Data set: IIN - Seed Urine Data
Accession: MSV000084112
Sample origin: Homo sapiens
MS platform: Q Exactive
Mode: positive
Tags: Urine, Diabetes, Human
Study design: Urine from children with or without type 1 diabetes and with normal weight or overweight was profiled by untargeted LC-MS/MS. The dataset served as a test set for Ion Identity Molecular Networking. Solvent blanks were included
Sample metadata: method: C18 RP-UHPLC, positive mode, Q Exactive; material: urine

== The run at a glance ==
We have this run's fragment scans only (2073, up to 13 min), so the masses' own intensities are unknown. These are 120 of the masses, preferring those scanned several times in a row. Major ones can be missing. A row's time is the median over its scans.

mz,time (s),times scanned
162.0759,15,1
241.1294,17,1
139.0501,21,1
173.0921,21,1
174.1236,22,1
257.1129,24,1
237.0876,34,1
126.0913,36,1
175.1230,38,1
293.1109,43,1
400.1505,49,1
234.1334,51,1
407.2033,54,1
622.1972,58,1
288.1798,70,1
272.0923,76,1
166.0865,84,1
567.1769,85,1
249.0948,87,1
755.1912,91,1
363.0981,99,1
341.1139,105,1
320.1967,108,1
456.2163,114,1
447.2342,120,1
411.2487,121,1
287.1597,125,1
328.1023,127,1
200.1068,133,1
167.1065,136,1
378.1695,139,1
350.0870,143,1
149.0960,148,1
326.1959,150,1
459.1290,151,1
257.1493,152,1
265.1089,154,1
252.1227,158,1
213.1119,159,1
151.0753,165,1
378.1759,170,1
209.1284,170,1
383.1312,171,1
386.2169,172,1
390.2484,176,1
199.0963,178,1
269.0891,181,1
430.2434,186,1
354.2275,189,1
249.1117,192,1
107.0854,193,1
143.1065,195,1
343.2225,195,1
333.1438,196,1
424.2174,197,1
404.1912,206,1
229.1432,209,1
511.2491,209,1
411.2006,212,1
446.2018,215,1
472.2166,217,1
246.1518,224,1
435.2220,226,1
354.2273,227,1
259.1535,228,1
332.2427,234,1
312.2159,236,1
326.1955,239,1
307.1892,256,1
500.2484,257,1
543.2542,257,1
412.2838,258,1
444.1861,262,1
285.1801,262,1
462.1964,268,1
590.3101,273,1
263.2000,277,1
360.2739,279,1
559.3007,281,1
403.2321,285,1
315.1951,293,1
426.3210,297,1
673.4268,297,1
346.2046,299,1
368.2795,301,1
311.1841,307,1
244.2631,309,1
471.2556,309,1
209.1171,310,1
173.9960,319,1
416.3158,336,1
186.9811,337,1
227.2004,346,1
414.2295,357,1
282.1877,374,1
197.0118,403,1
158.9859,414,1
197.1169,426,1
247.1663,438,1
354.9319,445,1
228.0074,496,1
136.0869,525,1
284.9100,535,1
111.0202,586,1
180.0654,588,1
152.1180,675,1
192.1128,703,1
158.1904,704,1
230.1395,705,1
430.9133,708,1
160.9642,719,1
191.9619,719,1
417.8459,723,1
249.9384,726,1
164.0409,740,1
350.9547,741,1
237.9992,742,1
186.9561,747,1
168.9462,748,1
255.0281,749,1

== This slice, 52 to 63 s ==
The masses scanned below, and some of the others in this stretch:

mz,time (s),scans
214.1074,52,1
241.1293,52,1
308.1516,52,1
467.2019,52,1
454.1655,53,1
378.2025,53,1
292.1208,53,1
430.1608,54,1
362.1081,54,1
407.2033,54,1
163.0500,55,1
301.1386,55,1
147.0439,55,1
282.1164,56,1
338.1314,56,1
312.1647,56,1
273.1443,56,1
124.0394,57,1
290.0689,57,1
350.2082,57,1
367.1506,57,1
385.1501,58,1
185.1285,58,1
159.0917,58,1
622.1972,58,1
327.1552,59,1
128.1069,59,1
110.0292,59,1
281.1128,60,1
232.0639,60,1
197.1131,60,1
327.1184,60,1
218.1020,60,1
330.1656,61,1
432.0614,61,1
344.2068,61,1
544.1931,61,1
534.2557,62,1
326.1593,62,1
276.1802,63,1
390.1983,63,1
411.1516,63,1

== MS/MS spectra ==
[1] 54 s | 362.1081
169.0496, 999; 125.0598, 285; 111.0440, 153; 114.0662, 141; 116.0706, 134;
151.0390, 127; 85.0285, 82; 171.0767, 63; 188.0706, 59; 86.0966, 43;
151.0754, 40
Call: C14H20NO10+; most likely C14H16O10 as [M+NH4]+. No structure assigned.
Peak formulas, by exact mass:
m/z 85.0285 C4H5O2+
m/z 111.0440 C6H7O2+
m/z 125.0598 C7H9O2+
m/z 151.0390 C8H7O3+
m/z 151.0754 C9H11O2+
m/z 169.0496 C8H9O4+
m/z 188.0706 C11H10NO2+
Ranked candidates for C14H16O10 [M+NH4]+:
Vanillic acid 4-O-glucuronide, COc1cc(C(=O)O)ccc1OC1OC(C(=O)O)C(O)C(O)C1O, p=8%
Vanillic acid glucuronide, COc1cc(C(=O)OC2OC(C(=O)O)C(O)C(O)C2O)ccc1O, p=8%
Isovanillic acid glucuronide, COc1ccc(C(=O)OC2OC(C(=O)O)C(O)C(O)C2O)cc1O, p=3%
not listed, p=81%

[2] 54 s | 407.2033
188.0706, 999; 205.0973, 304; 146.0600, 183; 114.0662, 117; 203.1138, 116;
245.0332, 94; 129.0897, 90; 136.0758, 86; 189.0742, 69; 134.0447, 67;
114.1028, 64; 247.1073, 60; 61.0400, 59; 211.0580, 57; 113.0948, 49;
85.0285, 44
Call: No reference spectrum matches. No confident formula. Small ions: 136.0758 C8H10NO+, 114.0662 C4H8N3O+.

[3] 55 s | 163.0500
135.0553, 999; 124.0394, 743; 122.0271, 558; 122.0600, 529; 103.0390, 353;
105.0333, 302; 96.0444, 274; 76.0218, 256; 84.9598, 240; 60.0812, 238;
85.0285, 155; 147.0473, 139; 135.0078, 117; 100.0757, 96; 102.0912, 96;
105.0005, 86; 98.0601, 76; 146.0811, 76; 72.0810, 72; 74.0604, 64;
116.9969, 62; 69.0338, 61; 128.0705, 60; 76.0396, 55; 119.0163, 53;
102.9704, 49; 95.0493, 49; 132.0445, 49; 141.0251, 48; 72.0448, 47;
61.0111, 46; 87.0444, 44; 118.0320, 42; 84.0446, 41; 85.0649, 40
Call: Composition C8H7N2O2+; not identified further.
Peak formulas, by exact mass:
m/z 69.0338 C4H5O+ (loss of C4H2N2O)
m/z 85.0285 C4H5O2+ (loss of C4H2N2)
m/z 95.0493 C6H7O+ (loss of C2N2O)
m/z 96.0444 C5H6NO+ (loss of C3HNO)
m/z 105.0333 C7H5O+ (loss of CH2N2O)
m/z 124.0394 C6H6NO2+ (loss of C2HN)
m/z 135.0553 C7H7N2O+ (loss of CO)

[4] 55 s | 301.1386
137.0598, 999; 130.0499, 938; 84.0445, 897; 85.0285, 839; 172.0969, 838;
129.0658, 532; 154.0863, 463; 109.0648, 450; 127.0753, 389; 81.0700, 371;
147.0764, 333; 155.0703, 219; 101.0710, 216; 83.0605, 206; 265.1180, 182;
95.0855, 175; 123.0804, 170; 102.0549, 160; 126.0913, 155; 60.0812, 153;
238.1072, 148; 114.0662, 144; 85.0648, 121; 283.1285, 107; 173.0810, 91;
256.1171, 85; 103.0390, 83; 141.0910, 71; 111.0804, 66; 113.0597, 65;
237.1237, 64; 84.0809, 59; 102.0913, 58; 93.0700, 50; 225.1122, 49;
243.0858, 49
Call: Composition C13H21N2O6+; not identified further. Likely class: Carboxylic acids and derivatives.
Peak formulas, by exact mass:
m/z 60.0812 C3H10N+
m/z 81.0700 C6H9+
m/z 83.0605 C4H7N2+
m/z 84.0445 C4H6NO+
m/z 84.0809 C5H10N+
m/z 85.0285 C4H5O2+
m/z 85.0648 C5H9O+
m/z 93.0700 C7H9+
m/z 95.0855 C7H11+
m/z 101.0710 C4H9N2O+
m/z 102.0549 C4H8NO2+
m/z 102.0913 C5H12NO+
m/z 103.0390 C4H7O3+
m/z 109.0648 C7H9O+
m/z 111.0804 C7H11O+
m/z 113.0597 C6H9O2+
m/z 123.0804 C8H11O+
m/z 126.0913 C7H12NO+
m/z 127.0753 C7H11O2+
m/z 129.0658 C5H9N2O2+
m/z 130.0499 C5H8NO3+
m/z 137.0598 C8H9O2+
m/z 141.0910 C8H13O2+
m/z 147.0764 C5H11N2O3+
m/z 154.0863 C8H12NO2+
m/z 155.0703 C8H11O3+
m/z 172.0969 C8H14NO3+
m/z 173.0810 C8H13O4+
m/z 225.1122 C12H17O4+ (loss of CH4N2O2)
m/z 237.1237 C12H17N2O3+ (loss of CH2O2 + H2O)
m/z 238.1072 C12H16NO4+ (loss of CH5NO2)
m/z 243.0858 C11H15O6+ (loss of C2H6N2)
m/z 256.1171 C12H18NO5+ (loss of CH3NO)
m/z 265.1180 C13H17N2O4+ (loss of 2 H2O)
m/z 283.1285 C13H19N2O5+ (loss of H2O)

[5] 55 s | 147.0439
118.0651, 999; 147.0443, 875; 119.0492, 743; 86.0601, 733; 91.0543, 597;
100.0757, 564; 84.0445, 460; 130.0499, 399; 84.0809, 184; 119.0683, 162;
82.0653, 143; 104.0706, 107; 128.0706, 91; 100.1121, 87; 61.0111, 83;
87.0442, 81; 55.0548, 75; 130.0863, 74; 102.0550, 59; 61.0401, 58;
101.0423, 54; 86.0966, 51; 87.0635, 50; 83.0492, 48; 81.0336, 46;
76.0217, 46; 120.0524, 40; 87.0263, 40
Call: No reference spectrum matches. No confident formula. Neutral losses: CO to 119.0492. Small ions: 100.0757 C5H10NO+, 91.0543 C7H7+, 86.0601 C4H8NO+, 84.0809 C5H10N+, 84.0445 C4H6NO+, 82.0653 C5H8N+, 55.0548 C4H7+. Often a marker: 91.0543 (benzyl or tropylium), 84.0809 (lysine or pipecolate immonium), 84.0445 (glutamate or glutamine fragment); isomers are possible.

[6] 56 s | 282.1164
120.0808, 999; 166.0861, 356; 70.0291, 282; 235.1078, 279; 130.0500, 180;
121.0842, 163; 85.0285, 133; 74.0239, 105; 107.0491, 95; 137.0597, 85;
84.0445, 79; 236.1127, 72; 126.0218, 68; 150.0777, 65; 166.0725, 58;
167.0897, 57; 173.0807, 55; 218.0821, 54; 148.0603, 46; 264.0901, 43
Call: Tentatively beta-aspartyl-phenylalanine, NC(CC(=O)NC(Cc1ccccc1)C(=O)O)C(=O)O (C13H16N2O5, [M+H]+). What was isolated is the M+1 isotope of that ion.

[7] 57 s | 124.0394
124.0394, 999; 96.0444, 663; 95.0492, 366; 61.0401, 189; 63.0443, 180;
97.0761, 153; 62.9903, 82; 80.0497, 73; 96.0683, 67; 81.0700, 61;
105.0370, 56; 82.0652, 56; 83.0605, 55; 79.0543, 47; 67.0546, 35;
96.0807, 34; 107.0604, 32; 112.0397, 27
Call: C6H6NO2+; most likely C6H5NO2 as [M+H]+. No structure assigned.

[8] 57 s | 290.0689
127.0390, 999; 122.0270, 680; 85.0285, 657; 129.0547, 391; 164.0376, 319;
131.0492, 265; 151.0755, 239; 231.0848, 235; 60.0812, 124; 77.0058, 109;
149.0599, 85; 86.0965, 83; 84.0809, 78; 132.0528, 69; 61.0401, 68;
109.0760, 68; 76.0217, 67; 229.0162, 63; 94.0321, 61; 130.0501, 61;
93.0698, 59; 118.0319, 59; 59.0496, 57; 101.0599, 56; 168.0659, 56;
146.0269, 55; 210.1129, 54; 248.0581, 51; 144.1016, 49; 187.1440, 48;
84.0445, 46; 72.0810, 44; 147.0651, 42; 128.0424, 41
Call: C11H16NO6S+; most likely C11H15NO6S as [M+H]+. No structure assigned. Likely class: Carboxylic acids and derivatives.
Peak formulas, by exact mass:
m/z 59.0496 C3H7O+
m/z 60.0812 C3H10N+
m/z 72.0810 C4H10N+
m/z 76.0217 C2H6NS+
m/z 77.0058 C2H5OS+
m/z 84.0445 C4H6NO+
m/z 84.0809 C5H10N+
m/z 85.0285 C4H5O2+
m/z 86.0965 C5H12N+
m/z 93.0698 C7H9+
m/z 94.0321 C2H8NOS+
m/z 101.0599 C5H9O2+
m/z 118.0319 C4H8NOS+
m/z 122.0270 C3H8NO2S+
m/z 127.0390 C6H7O3+
m/z 129.0547 C6H9O3+
m/z 130.0501 C5H8NO3+
m/z 131.0492 C9H7O+
m/z 144.1016 C7H14NO2+
m/z 146.0269 C5H8NO2S+
m/z 147.0651 C6H11O4+
m/z 149.0599 C9H9O2+
m/z 151.0755 C9H11O2+
m/z 164.0376 C5H10NO3S+
m/z 168.0659 C8H10NO3+
m/z 210.1129 C11H16NO3+ (loss of SO3)
m/z 229.0162 C9H9O5S+ (loss of C2H7NO)
m/z 248.0581 C9H14NO5S+ (loss of C2H2O)

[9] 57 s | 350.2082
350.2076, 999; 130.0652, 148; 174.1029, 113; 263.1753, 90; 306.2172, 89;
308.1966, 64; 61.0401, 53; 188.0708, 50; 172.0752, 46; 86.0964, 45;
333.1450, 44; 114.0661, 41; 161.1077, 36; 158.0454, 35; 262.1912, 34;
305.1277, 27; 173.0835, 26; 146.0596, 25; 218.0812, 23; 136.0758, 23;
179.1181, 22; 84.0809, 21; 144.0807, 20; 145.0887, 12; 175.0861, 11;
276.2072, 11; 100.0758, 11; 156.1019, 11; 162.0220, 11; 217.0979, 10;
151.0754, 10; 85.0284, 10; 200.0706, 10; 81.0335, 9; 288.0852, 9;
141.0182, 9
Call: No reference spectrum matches. Ranked ion formulas (unconfirmed): C18H28N3O4+, score 0.32. Small ions: 161.1077 C10H13N2+, 156.1019 C8H14NO2+, 144.0807 C10H10N+, 136.0758 C8H10NO+, 130.0652 C9H8N+, 114.0661 C4H8N3O+, 100.0758 C5H10NO+, 86.0964 C5H12N+, 85.0284 C4H5O2+, 84.0809 C5H10N+, 81.0335 C5H5O+. Often a marker: 136.0758 (tyrosine immonium), 130.0652 (indole methylene), 86.0964 (leucine or isoleucine immonium); isomers are possible.

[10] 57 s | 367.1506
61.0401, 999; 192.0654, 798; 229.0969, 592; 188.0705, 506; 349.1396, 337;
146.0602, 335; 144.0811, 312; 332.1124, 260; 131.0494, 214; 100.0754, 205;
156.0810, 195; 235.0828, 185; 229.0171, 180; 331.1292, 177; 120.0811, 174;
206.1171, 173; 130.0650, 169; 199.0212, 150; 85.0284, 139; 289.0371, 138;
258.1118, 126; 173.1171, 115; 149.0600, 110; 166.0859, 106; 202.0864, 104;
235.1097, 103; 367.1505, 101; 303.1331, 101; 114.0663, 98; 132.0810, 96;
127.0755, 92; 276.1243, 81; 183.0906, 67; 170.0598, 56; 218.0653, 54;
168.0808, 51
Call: C17H23N2O7+; most likely C17H22N2O7 as [M+H]+. No structure assigned.
Peak formulas, by exact mass:
m/z 85.0284 C4H5O2+
m/z 100.0754 C5H10NO+
m/z 120.0811 C8H10N+
m/z 127.0755 C7H11O2+
m/z 130.0650 C9H8N+
m/z 131.0494 C9H7O+
m/z 132.0810 C9H10N+
m/z 144.0811 C10H10N+
m/z 146.0602 C9H8NO+
m/z 149.0600 C9H9O2+
m/z 156.0810 C11H10N+
m/z 166.0859 C9H12NO2+
m/z 168.0808 C12H10N+
m/z 170.0598 C11H8NO+
m/z 173.1171 C9H17O3+
m/z 188.0705 C11H10NO2+
m/z 192.0654 C10H10NO3+
m/z 202.0864 C12H12NO2+
m/z 206.1171 C12H16NO2+
m/z 218.0653 C8H12NO6+
m/z 229.0969 C13H13N2O2+
m/z 235.0828 C12H13NO4+•
m/z 258.1118 C15H16NO3+
m/z 303.1331 C16H19N2O4+ (loss of CH2O2 + H2O)
m/z 331.1292 C17H19N2O5+ (loss of 2 H2O)
m/z 332.1124 C17H18NO6+ (loss of H2O + NH3)
m/z 349.1396 C17H21N2O6+ (loss of H2O)
m/z 367.1505 C17H23N2O7+ (precursor)

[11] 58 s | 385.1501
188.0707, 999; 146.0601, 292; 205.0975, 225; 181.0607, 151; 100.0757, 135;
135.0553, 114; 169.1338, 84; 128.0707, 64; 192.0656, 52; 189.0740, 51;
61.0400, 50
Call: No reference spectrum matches. Ranked ion formulas (unconfirmed): C19H21N4O5+, score 0.42. Small ions: 169.1338 C9H17N2O+, 128.0707 C6H10NO2+, 100.0757 C5H10NO+.

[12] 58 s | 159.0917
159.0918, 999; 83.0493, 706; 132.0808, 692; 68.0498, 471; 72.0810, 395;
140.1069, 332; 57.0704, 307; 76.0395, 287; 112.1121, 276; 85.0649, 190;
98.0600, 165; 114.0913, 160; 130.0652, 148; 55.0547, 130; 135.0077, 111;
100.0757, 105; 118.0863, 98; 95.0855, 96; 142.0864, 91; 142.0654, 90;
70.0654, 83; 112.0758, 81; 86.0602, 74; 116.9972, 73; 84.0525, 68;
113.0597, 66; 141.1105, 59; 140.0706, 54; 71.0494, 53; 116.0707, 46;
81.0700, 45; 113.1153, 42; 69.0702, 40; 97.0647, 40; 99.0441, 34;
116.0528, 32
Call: Ion formula probably C10H11N2+.

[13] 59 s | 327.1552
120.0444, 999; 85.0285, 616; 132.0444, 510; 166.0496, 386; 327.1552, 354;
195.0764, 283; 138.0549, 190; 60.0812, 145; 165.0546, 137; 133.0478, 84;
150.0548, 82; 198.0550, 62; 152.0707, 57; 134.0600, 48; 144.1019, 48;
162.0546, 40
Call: Ion formula probably C15H23N2O6+.
Peak formulas, by exact mass:
m/z 60.0812 C3H10N+
m/z 85.0285 C4H5O2+
m/z 120.0444 C7H6NO+
m/z 132.0444 C8H6NO+
m/z 134.0600 C8H8NO+
m/z 138.0549 C7H8NO2+
m/z 144.1019 C7H14NO2+
m/z 150.0548 C8H8NO2+
m/z 152.0707 C8H10NO2+
m/z 162.0546 C9H8NO2+
m/z 165.0546 C9H9O3+
m/z 166.0496 C8H8NO3+
m/z 195.0764 C9H11N2O3+
m/z 198.0550 C12H8NO2+
m/z 327.1552 C15H23N2O6+ (precursor)

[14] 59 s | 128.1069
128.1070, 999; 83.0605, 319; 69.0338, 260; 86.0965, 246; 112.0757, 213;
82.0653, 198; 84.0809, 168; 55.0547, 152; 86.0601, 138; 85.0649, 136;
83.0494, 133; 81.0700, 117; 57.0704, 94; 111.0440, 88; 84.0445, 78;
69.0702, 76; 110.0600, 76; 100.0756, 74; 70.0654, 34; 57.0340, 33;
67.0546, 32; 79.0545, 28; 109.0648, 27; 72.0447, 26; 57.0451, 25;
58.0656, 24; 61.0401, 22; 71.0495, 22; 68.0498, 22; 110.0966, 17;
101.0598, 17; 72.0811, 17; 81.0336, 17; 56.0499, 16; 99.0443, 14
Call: Composition C7H14NO+; not identified further.
Peak formulas, by exact mass:
m/z 55.0547 C4H7+ (loss of C3H7NO)
m/z 56.0499 C3H6N+ (loss of C4H8O)
m/z 57.0340 C3H5O+ (loss of C4H9N)
m/z 57.0704 C4H9+ (loss of C3H5NO)
m/z 58.0656 C3H8N+ (loss of C4H6O)
m/z 67.0546 C5H7+ (loss of C2H7NO)
m/z 68.0498 C4H6N+ (loss of C3H8O)
m/z 69.0338 C4H5O+ (loss of C3H9N)
m/z 69.0702 C5H9+ (loss of C2H5NO)
m/z 70.0654 C4H8N+ (loss of C3H6O)
m/z 71.0495 C4H7O+ (loss of C3H7N)
m/z 72.0447 C3H6NO+ (loss of C4H8)
m/z 72.0811 C4H10N+ (loss of C3H4O)
m/z 79.0545 C6H7+
m/z 81.0700 C6H9+ (loss of CH5NO)
m/z 82.0653 C5H8N+ (loss of C2H6O)
m/z 83.0494 C5H7O+ (loss of C2H7N)
m/z 84.0445 C4H6NO+ (loss of C3H8)
m/z 84.0809 C5H10N+ (loss of C2H4O)
m/z 85.0649 C5H9O+ (loss of C2H5N)
m/z 86.0601 C4H8NO+ (loss of C3H6)
m/z 86.0965 C5H12N+ (loss of C2H2O)
m/z 100.0756 C5H10NO+ (loss of C2H4)
m/z 110.0966 C7H12N+ (loss of H2O)
m/z 112.0757 C6H10NO+ (loss of CH4)
m/z 128.1070 C7H14NO+ (precursor)

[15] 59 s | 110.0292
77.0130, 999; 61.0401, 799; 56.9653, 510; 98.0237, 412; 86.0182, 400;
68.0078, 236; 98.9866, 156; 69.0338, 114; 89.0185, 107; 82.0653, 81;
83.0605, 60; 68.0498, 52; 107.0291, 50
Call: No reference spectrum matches. No confident formula.

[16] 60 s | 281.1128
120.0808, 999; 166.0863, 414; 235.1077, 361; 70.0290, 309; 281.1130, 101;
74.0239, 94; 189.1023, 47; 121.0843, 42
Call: Tentatively beta-aspartyl-phenylalanine, NC(CC(=O)NC(Cc1ccccc1)C(=O)O)C(=O)O (C13H16N2O5, [M+H]+).
Peak formulas, by exact mass:
m/z 70.0290 C3H4NO+
m/z 74.0239 C2H4NO2+
m/z 120.0808 C8H10N+
m/z 166.0863 C9H12NO2+
m/z 189.1023 C11H13N2O+ (loss of C2H4O4)
m/z 235.1077 C12H15N2O3+ (loss of CH2O2)
m/z 281.1130 C13H17N2O5+ (precursor)
Ranked candidates for C13H16N2O5 [M+H]+:
beta-aspartyl-phenylalanine, NC(CC(=O)NC(Cc1ccccc1)C(=O)O)C(=O)O, p=62%
Asp-Phe, NC(CC(=O)O)C(=O)NC(Cc1ccccc1)C(=O)O, p=5%
not listed, p=33%

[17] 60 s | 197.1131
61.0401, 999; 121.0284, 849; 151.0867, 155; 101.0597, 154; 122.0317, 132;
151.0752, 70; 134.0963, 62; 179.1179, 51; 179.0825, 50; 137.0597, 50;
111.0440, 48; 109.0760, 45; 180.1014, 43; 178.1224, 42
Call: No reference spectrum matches. No confident formula. Small ions: 101.0597 C5H9O2+.

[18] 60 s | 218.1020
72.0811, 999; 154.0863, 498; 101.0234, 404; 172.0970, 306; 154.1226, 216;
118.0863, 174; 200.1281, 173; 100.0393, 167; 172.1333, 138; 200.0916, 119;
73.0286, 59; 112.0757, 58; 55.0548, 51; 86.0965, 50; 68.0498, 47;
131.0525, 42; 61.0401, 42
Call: Tentatively 2-(3-carboxypropanoylamino)-3-methylbutanoic acid, CC(C)C(NC(=O)CCC(=O)O)C(=O)O (C9H15NO5, [M+H]+). Likely class: Carboxylic acids and derivatives.
Peak formulas, by exact mass:
m/z 55.0548 C4H7+
m/z 68.0498 C4H6N+
m/z 72.0811 C4H10N+
m/z 73.0286 C3H5O2+
m/z 86.0965 C5H12N+
m/z 100.0393 C4H6NO2+
m/z 101.0234 C4H5O3+
m/z 112.0757 C6H10NO+
m/z 118.0863 C5H12NO2+
m/z 154.0863 C8H12NO2+ (loss of CH2O2 + H2O)
m/z 172.0970 C8H14NO3+ (loss of CH2O2)
m/z 200.0916 C9H14NO4+ (loss of H2O)
Ranked candidates for C9H15NO5 [M+H]+:
2-(3-carboxypropanoylamino)-3-methylbutanoic acid, CC(C)C(NC(=O)CCC(=O)O)C(=O)O, p=69%
N-(3-carboxypropanoyl)-norvaline, CCCC(NC(=O)CCC(=O)O)C(=O)O, p=4%
not listed, p=27%

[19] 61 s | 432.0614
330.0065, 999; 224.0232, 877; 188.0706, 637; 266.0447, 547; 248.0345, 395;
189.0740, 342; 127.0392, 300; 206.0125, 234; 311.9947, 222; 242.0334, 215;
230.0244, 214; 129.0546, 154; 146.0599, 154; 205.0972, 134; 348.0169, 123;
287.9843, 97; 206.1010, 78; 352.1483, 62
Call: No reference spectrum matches. No confident formula. Small ions: 129.0546 C6H9O3+, 127.0392 C6H7O3+.

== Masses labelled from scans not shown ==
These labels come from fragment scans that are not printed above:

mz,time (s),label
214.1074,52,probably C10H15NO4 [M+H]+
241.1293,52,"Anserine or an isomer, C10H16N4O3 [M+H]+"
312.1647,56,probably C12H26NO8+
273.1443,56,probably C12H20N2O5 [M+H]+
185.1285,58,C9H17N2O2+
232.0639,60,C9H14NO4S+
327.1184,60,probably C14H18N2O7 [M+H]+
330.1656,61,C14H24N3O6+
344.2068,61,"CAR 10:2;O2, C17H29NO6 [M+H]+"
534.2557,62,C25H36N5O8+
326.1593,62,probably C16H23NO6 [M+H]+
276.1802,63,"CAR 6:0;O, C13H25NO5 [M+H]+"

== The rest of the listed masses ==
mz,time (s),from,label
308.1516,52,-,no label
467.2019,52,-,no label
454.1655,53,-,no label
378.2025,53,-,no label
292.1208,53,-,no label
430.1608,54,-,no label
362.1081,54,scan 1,probably C14H16O10 [M+NH4]+
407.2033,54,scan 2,no label
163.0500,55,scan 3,C8H7N2O2+
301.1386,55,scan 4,C13H21N2O6+
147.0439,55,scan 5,no label
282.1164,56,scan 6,perhaps an isotope peak of C13H17N2O5+
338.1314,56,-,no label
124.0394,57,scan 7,probably C6H5NO2 [M+H]+
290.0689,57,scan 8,probably C11H15NO6S [M+H]+
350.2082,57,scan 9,no label
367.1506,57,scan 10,probably C17H22N2O7 [M+H]+
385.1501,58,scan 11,no label
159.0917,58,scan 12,tentatively C10H11N2+
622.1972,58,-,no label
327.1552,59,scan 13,tentatively C15H23N2O6+
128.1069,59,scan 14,C7H14NO+
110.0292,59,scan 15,no label
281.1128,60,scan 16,"tentatively beta-aspartyl-phenylalanine, C13H16N2O5 [M+H]+"
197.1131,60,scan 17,no label
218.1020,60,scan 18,"tentatively 2-(3-carboxypropanoylamino)-3-methylbutanoic acid, C9H15NO5 [M+H]+"
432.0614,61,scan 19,no label
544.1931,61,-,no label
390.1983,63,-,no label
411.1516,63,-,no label